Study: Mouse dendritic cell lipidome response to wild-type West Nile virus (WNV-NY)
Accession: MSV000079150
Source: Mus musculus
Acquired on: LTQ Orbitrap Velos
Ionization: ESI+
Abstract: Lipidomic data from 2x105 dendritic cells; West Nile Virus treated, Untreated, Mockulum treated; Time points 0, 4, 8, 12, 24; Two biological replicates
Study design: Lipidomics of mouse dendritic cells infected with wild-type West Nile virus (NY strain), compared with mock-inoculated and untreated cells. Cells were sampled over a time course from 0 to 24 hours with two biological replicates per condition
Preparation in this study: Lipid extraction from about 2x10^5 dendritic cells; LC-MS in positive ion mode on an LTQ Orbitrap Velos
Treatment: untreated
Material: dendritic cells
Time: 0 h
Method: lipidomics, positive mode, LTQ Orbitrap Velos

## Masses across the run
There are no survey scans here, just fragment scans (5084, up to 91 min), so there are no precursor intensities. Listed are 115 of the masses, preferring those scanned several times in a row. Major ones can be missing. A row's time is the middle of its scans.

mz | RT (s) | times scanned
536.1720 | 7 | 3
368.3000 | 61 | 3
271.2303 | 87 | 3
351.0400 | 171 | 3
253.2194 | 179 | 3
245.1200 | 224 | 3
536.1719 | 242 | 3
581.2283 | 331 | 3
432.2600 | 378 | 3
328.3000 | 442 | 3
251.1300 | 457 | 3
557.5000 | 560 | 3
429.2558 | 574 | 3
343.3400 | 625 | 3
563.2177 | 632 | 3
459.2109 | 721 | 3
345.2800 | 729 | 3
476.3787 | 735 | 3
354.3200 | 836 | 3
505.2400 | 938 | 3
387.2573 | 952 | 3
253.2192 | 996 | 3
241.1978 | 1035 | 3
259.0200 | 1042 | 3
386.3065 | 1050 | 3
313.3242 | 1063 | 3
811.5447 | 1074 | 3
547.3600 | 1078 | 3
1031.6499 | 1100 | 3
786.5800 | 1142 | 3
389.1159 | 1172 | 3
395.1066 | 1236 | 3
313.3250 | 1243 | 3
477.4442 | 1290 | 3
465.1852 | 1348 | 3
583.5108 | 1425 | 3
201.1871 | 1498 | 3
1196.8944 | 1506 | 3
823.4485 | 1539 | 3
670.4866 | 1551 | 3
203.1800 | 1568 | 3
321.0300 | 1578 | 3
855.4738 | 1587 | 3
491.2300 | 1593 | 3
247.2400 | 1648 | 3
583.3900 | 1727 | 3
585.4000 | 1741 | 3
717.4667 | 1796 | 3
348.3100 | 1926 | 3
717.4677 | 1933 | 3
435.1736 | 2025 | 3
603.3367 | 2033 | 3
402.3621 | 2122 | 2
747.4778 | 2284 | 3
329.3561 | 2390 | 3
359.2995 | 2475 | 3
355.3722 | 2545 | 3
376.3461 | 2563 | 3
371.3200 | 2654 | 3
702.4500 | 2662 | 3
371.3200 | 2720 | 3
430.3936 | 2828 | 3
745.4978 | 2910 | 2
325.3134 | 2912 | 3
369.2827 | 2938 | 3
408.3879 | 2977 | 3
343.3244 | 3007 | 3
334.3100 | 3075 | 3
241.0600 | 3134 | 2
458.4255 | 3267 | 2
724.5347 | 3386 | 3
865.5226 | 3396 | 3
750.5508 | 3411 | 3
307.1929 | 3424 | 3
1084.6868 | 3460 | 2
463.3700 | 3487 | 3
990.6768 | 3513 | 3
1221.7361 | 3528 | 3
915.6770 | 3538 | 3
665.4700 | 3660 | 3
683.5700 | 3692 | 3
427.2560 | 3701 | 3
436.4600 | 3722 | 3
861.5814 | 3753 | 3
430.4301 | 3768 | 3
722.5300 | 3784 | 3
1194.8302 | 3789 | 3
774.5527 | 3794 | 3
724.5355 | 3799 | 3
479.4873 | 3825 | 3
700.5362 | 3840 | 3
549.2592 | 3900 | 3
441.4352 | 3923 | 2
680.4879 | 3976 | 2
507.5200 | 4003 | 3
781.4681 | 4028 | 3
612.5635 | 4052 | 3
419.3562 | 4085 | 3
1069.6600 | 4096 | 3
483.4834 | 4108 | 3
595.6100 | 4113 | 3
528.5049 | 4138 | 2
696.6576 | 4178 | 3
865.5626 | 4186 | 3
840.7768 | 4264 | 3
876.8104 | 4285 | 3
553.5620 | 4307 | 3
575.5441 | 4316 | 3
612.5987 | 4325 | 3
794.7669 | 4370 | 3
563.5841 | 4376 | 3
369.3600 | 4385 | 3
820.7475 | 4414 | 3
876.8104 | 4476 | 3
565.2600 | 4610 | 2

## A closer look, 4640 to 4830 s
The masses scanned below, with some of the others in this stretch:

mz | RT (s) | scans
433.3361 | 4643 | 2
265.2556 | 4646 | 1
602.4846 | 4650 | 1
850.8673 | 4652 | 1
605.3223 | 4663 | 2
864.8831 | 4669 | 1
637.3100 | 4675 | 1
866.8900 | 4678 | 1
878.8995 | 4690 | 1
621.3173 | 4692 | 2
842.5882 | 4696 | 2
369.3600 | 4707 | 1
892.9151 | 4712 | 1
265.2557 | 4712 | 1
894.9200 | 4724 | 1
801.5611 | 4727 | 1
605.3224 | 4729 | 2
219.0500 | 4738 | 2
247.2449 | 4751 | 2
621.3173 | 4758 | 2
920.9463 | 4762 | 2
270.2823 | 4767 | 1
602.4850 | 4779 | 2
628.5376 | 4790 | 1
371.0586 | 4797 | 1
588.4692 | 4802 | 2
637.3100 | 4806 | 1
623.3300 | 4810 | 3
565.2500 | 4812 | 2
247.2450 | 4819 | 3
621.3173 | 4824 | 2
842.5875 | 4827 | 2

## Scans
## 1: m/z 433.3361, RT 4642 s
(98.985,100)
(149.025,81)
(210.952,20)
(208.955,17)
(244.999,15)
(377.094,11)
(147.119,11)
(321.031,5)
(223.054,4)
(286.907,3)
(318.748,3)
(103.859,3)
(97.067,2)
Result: Best ion formula, uncertain: C27H45O4+.

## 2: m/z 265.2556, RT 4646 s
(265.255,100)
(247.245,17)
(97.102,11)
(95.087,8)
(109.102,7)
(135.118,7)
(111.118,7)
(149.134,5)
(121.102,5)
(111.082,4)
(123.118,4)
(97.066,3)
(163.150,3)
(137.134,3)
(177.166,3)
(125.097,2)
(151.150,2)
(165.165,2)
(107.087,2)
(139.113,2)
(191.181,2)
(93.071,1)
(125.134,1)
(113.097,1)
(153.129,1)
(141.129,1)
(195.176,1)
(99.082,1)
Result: Ion formula C18H33O+; adduct and structure open. Confidence 1.00. Likely class: Fatty Acyls.
Annotated peaks:
- 93.071 = C7H9+
- 95.087 = C7H11+
- 97.066 = C6H9O+
- 97.102 = C7H13+
- 99.082 = C6H11O+
- 107.087 = C8H11+
- 109.102 = C8H13+
- 111.082 = C7H11O+
- 111.118 = C8H15+
- 113.097 = C7H13O+
- 121.102 = C9H13+
- 123.118 = C9H15+
- 125.097 = C8H13O+
- 125.134 = C9H17+
- 135.118 = C10H15+
- 137.134 = C10H17+
- 139.113 = C9H15O+
- 141.129 = C9H17O+
- 149.134 = C11H17+
- 151.150 = C11H19+
- 153.129 = C10H17O+
- 163.150 = C12H19+
- 165.165 = C12H21+
- 177.166 = C13H21+ (loss of C5H12O)
- 191.181 = C14H23+ (loss of C4H10O)
- 195.176 = C13H23O+ (loss of C5H10)
- 247.245 = C18H31+ (loss of H2O)
- 265.255 = C18H33O+ precursor

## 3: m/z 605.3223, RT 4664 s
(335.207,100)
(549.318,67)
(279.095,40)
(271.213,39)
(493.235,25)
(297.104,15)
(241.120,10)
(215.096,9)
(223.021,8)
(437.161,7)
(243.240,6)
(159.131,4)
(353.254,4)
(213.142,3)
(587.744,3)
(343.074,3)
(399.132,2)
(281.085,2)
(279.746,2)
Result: Likely Bis (2,4-di-tert-butylphenyl) pentaerythritol diphosphite, CC(C)(C)c1ccc(OP2OCC3(CO2)COP(Oc2ccc(C(C)(C)C)cc2C(C)(C)C)OC3)c(C(C)(C)C)c1 (C33H50O6P2, [M+H]+). Confidence 0.73. Likely class: Benzene and substituted derivatives. This scan alone may not settle the call.
Possible structures for C33H50O6P2 [M+H]+ (probability):
- Bis (2,4-di-tert-butylphenyl) pentaerythritol diphosphite, CC(C)(C)c1ccc(OP2OCC3(CO2)COP(Oc2ccc(C(C)(C)C)cc2C(C)(C)C)OC3)c(C(C)(C)C)c1: 73%
- none of these: 27%
Annotated peaks:
- 215.096 = C7H21O3P2+
- 297.104 = C11H23O5P2+
- 493.235 = C26H39O5P2+

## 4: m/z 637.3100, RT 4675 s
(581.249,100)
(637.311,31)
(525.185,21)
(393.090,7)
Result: Mass differences fit C4H8 to 581.249. Ranked ion formulas (unconfirmed): C29H49O15+, score 0.32. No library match.

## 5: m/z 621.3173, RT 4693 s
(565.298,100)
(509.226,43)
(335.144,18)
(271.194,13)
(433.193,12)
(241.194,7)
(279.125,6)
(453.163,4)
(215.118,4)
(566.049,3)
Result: Ion formula C33H51O7P2+; adduct and structure open. This scan alone may not settle the call.

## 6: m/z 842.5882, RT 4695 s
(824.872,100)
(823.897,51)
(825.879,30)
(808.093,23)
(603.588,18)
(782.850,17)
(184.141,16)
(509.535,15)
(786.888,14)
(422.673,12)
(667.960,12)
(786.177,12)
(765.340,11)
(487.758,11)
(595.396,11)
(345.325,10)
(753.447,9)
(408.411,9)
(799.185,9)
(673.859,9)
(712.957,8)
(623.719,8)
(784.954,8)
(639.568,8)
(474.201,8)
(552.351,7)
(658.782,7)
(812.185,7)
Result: Best ion formula, uncertain: C50H76N5O6+. This ion alone may not settle the call.

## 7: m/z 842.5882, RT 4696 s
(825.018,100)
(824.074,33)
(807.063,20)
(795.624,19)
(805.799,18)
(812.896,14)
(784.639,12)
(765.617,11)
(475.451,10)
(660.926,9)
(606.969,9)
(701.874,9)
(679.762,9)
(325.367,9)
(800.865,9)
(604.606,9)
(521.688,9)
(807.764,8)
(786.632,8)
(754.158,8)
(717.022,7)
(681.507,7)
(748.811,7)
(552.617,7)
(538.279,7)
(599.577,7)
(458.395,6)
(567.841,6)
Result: Best ion formula, uncertain: C50H76N5O6+. This ion alone may not settle the call.

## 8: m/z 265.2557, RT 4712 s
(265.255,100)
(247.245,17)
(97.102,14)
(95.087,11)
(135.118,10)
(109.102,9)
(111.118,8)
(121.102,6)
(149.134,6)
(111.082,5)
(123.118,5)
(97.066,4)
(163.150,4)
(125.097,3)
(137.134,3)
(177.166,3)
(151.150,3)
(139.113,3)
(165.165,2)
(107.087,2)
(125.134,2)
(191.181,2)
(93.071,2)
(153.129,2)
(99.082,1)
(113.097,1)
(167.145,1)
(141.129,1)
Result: Ion formula C18H33O+; adduct and structure open. Confidence 1.00. Likely class: Fatty Acyls.
Annotated peaks:
- 93.071 = C7H9+
- 95.087 = C7H11+
- 97.066 = C6H9O+
- 97.102 = C7H13+
- 99.082 = C6H11O+
- 107.087 = C8H11+
- 109.102 = C8H13+
- 111.082 = C7H11O+
- 111.118 = C8H15+
- 113.097 = C7H13O+
- 121.102 = C9H13+
- 123.118 = C9H15+
- 125.097 = C8H13O+
- 125.134 = C9H17+
- 135.118 = C10H15+
- 137.134 = C10H17+
- 139.113 = C9H15O+
- 141.129 = C9H17O+
- 149.134 = C11H17+
- 151.150 = C11H19+
- 153.129 = C10H17O+
- 163.150 = C12H19+
- 165.165 = C12H21+
- 167.145 = C11H19O+ (loss of C7H14)
- 177.166 = C13H21+ (loss of C5H12O)
- 191.181 = C14H23+ (loss of C4H10O)
- 247.245 = C18H31+ (loss of H2O)
- 265.255 = C18H33O+ precursor

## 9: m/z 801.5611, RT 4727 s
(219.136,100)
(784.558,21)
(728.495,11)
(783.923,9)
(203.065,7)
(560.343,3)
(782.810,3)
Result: Likely Irganox 3114, CC(C)(C)c1cc(Cn2c(=O)n(Cc3cc(C(C)(C)C)c(O)c(C(C)(C)C)c3)c(=O)n(Cc3cc(C(C)(C)C)c(O)c(C(C)(C)C)c3)c2=O)cc(C(C)(C)C)c1O (C48H69N3O6, [M+NH4]+). This scan alone may not settle the call. Confidence 0.71.
Possible structures for C48H69N3O6 [M+NH4]+ (probability):
- Irganox 3114, CC(C)(C)c1cc(Cn2c(=O)n(Cc3cc(C(C)(C)C)c(O)c(C(C)(C)C)c3)c(=O)n(Cc3cc(C(C)(C)C)c(O)c(C(C)(C)C)c3)c2=O)cc(C(C)(C)C)c1O: 71%
- none of these: 29%
Annotated peaks:
- 219.136 = C9H19N2O4+
- 728.495 = C46H66NO6+ (loss of C2H7N3)

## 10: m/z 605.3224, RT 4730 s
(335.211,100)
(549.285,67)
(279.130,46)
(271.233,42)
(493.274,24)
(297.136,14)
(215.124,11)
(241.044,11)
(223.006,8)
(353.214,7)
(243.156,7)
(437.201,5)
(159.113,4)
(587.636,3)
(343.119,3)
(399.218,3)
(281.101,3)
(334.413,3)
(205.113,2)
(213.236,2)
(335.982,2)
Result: Likely Bis (2,4-di-tert-butylphenyl) pentaerythritol diphosphite, CC(C)(C)c1ccc(OP2OCC3(CO2)COP(Oc2ccc(C(C)(C)C)cc2C(C)(C)C)OC3)c(C(C)(C)C)c1 (C33H50O6P2, [M+H]+). Confidence 0.73. Likely class: Benzene and substituted derivatives. This scan alone may not settle the call.
Possible structures for C33H50O6P2 [M+H]+ (probability):
- Bis (2,4-di-tert-butylphenyl) pentaerythritol diphosphite, CC(C)(C)c1ccc(OP2OCC3(CO2)COP(Oc2ccc(C(C)(C)C)cc2C(C)(C)C)OC3)c(C(C)(C)C)c1: 73%
- none of these: 27%

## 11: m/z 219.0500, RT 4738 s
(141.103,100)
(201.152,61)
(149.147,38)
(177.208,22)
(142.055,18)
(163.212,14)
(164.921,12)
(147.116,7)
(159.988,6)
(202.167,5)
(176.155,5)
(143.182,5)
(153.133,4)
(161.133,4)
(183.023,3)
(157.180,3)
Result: Ion formula C12H11O2S+; adduct and structure open. This scan alone may not settle the call. Some main peaks are unassigned, so the spectrum may be mixed.

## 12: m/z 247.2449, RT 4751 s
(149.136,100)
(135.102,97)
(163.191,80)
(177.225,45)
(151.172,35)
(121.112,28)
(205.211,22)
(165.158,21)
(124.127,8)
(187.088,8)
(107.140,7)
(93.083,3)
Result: Ion formula C18H31+; adduct and structure open. This scan alone may not settle the call. Some main peaks are unassigned, so the spectrum may be mixed.

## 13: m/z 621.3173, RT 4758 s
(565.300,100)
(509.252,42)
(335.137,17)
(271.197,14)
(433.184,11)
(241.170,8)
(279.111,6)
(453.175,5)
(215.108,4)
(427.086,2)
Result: Ion formula C33H51O7P2+; adduct and structure open. This scan alone may not settle the call. Some main peaks are unassigned, so the spectrum may be mixed.

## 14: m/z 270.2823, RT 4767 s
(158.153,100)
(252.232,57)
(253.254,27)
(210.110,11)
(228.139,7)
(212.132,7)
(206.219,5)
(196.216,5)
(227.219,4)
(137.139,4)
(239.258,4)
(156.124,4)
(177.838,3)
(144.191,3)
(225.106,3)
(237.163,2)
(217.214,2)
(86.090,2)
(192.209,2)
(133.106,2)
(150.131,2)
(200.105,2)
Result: Best ion formula, uncertain: C17H36NO+. This scan alone may not settle the call.

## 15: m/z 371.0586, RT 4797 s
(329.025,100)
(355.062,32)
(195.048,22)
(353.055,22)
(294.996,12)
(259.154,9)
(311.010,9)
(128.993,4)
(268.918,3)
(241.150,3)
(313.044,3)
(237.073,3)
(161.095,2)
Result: Ranked ion formulas (unconfirmed): C14H15N2O8S+, score 0.16. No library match.

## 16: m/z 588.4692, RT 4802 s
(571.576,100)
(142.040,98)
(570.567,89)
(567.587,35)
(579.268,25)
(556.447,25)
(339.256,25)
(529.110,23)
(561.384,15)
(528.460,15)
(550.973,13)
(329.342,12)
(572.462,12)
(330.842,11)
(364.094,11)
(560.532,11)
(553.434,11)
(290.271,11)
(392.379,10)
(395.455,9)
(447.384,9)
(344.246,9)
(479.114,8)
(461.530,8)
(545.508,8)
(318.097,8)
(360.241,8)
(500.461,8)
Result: Mass differences fit CH4O to 556.447, H2O + NH3 to 553.434. Formula: undetermined. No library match.

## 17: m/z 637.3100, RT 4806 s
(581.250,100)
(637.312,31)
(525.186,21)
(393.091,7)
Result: Mass differences fit C4H8 to 581.250. Ranked ion formulas (unconfirmed): C29H49O15+, score 0.30. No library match.

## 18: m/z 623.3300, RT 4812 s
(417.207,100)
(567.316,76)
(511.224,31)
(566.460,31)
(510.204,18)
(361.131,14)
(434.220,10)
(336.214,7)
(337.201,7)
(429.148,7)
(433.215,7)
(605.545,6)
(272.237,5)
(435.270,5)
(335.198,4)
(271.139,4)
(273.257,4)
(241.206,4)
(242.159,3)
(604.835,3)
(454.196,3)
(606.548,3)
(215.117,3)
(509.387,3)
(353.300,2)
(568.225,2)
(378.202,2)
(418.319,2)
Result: Best ion formula, uncertain: C33H53O7P2+. This ion alone may not settle the call.

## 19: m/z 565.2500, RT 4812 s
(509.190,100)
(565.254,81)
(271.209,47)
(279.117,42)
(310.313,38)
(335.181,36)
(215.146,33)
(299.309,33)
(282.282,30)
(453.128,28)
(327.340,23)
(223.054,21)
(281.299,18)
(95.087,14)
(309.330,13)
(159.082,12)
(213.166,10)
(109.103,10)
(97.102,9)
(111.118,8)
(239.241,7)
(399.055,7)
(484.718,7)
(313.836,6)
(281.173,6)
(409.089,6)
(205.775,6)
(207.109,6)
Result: Mass differences fit C4H8 to 509.190. Low-mass fragments fit 111.118 C8H15+, 109.103 C8H13+, 97.102 C7H13+. Formula: undetermined. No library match.

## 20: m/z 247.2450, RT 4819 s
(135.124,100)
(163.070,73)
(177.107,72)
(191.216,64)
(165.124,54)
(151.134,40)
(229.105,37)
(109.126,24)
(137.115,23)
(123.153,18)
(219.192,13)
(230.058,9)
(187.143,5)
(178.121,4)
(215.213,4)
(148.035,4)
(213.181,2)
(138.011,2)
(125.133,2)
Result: Ion formula C18H31+; adduct and structure open. This scan alone may not settle the call. Some main peaks are unassigned, so the spectrum may be mixed.

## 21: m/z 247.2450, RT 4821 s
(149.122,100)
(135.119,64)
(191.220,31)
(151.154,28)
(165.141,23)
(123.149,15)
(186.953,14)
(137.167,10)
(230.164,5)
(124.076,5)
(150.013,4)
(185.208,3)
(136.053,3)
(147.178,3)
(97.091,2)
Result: Ion formula C18H31+; adduct and structure open. This scan alone may not settle the call. Some main peaks are unassigned, so the spectrum may be mixed.

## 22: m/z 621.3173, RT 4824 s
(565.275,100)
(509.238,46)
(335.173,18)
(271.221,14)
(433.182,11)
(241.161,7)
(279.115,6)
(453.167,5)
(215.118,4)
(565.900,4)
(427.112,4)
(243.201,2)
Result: Ion formula C33H51O7P2+; adduct and structure open. This scan alone may not settle the call.

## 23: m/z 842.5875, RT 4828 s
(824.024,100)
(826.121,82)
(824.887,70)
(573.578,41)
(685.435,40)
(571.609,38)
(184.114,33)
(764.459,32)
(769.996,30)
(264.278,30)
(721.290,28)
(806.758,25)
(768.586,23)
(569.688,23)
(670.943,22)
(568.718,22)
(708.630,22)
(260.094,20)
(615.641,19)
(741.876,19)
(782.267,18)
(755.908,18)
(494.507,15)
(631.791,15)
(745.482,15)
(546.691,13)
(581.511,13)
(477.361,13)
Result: Best ion formula, uncertain: C50H76N5O6+. This ion alone may not settle the call.

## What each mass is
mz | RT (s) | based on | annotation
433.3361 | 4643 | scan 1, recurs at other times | tentatively C27H45O4+ (perhaps background, or a peak's tail)
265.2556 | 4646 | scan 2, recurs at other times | C18H33O+ (perhaps background, or a peak's tail)
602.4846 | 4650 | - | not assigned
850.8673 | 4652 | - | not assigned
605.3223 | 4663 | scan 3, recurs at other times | likely Bis (2,4-di-tert-butylphenyl) pentaerythritol diphosphite, C33H50O6P2 [M+H]+, usually a lab contaminant (perhaps background, or a peak's tail)
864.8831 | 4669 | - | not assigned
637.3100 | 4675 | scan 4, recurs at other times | not assigned (perhaps background, or a peak's tail)
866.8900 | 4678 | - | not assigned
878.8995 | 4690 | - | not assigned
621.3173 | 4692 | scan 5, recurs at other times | probably C33H51O7P2+ (perhaps background, or a peak's tail)
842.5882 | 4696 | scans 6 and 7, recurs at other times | tentatively C50H76N5O6+ (perhaps background, or a peak's tail)
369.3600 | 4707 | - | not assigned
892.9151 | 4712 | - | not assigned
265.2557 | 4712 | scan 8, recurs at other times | C18H33O+ (perhaps background, or a peak's tail)
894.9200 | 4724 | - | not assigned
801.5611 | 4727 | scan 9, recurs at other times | likely Irganox 3114, C48H69N3O6 [M+NH4]+, usually a lab contaminant (perhaps background, or a peak's tail)
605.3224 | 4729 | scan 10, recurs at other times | likely Bis (2,4-di-tert-butylphenyl) pentaerythritol diphosphite, C33H50O6P2 [M+H]+, usually a lab contaminant (perhaps background, or a peak's tail)
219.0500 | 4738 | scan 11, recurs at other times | probably C12H11O2S+ (the spectrum may be mixed) (perhaps background, or a peak's tail)
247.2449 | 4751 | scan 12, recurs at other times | probably C18H31+ (the spectrum may be mixed) (perhaps background, or a peak's tail)
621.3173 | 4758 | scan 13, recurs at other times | probably C33H51O7P2+ (the spectrum may be mixed) (perhaps background, or a peak's tail)
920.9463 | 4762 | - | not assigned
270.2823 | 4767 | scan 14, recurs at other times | tentatively C17H36NO+ (perhaps background, or a peak's tail)
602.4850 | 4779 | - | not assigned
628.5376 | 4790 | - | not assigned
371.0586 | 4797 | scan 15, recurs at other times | not assigned (perhaps background, or a peak's tail)
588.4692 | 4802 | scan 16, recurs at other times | not assigned (perhaps background, or a peak's tail)
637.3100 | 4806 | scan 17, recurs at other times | not assigned (perhaps background, or a peak's tail)
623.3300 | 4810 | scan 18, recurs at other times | tentatively C33H53O7P2+ (perhaps background, or a peak's tail)
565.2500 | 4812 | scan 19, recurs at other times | not assigned (perhaps background, or a peak's tail)
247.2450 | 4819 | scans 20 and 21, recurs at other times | probably C18H31+ (the spectrum may be mixed) (perhaps background, or a peak's tail)
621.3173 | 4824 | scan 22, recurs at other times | probably C33H51O7P2+ (perhaps background, or a peak's tail)
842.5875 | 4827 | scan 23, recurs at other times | tentatively C50H76N5O6+ (perhaps background, or a peak's tail)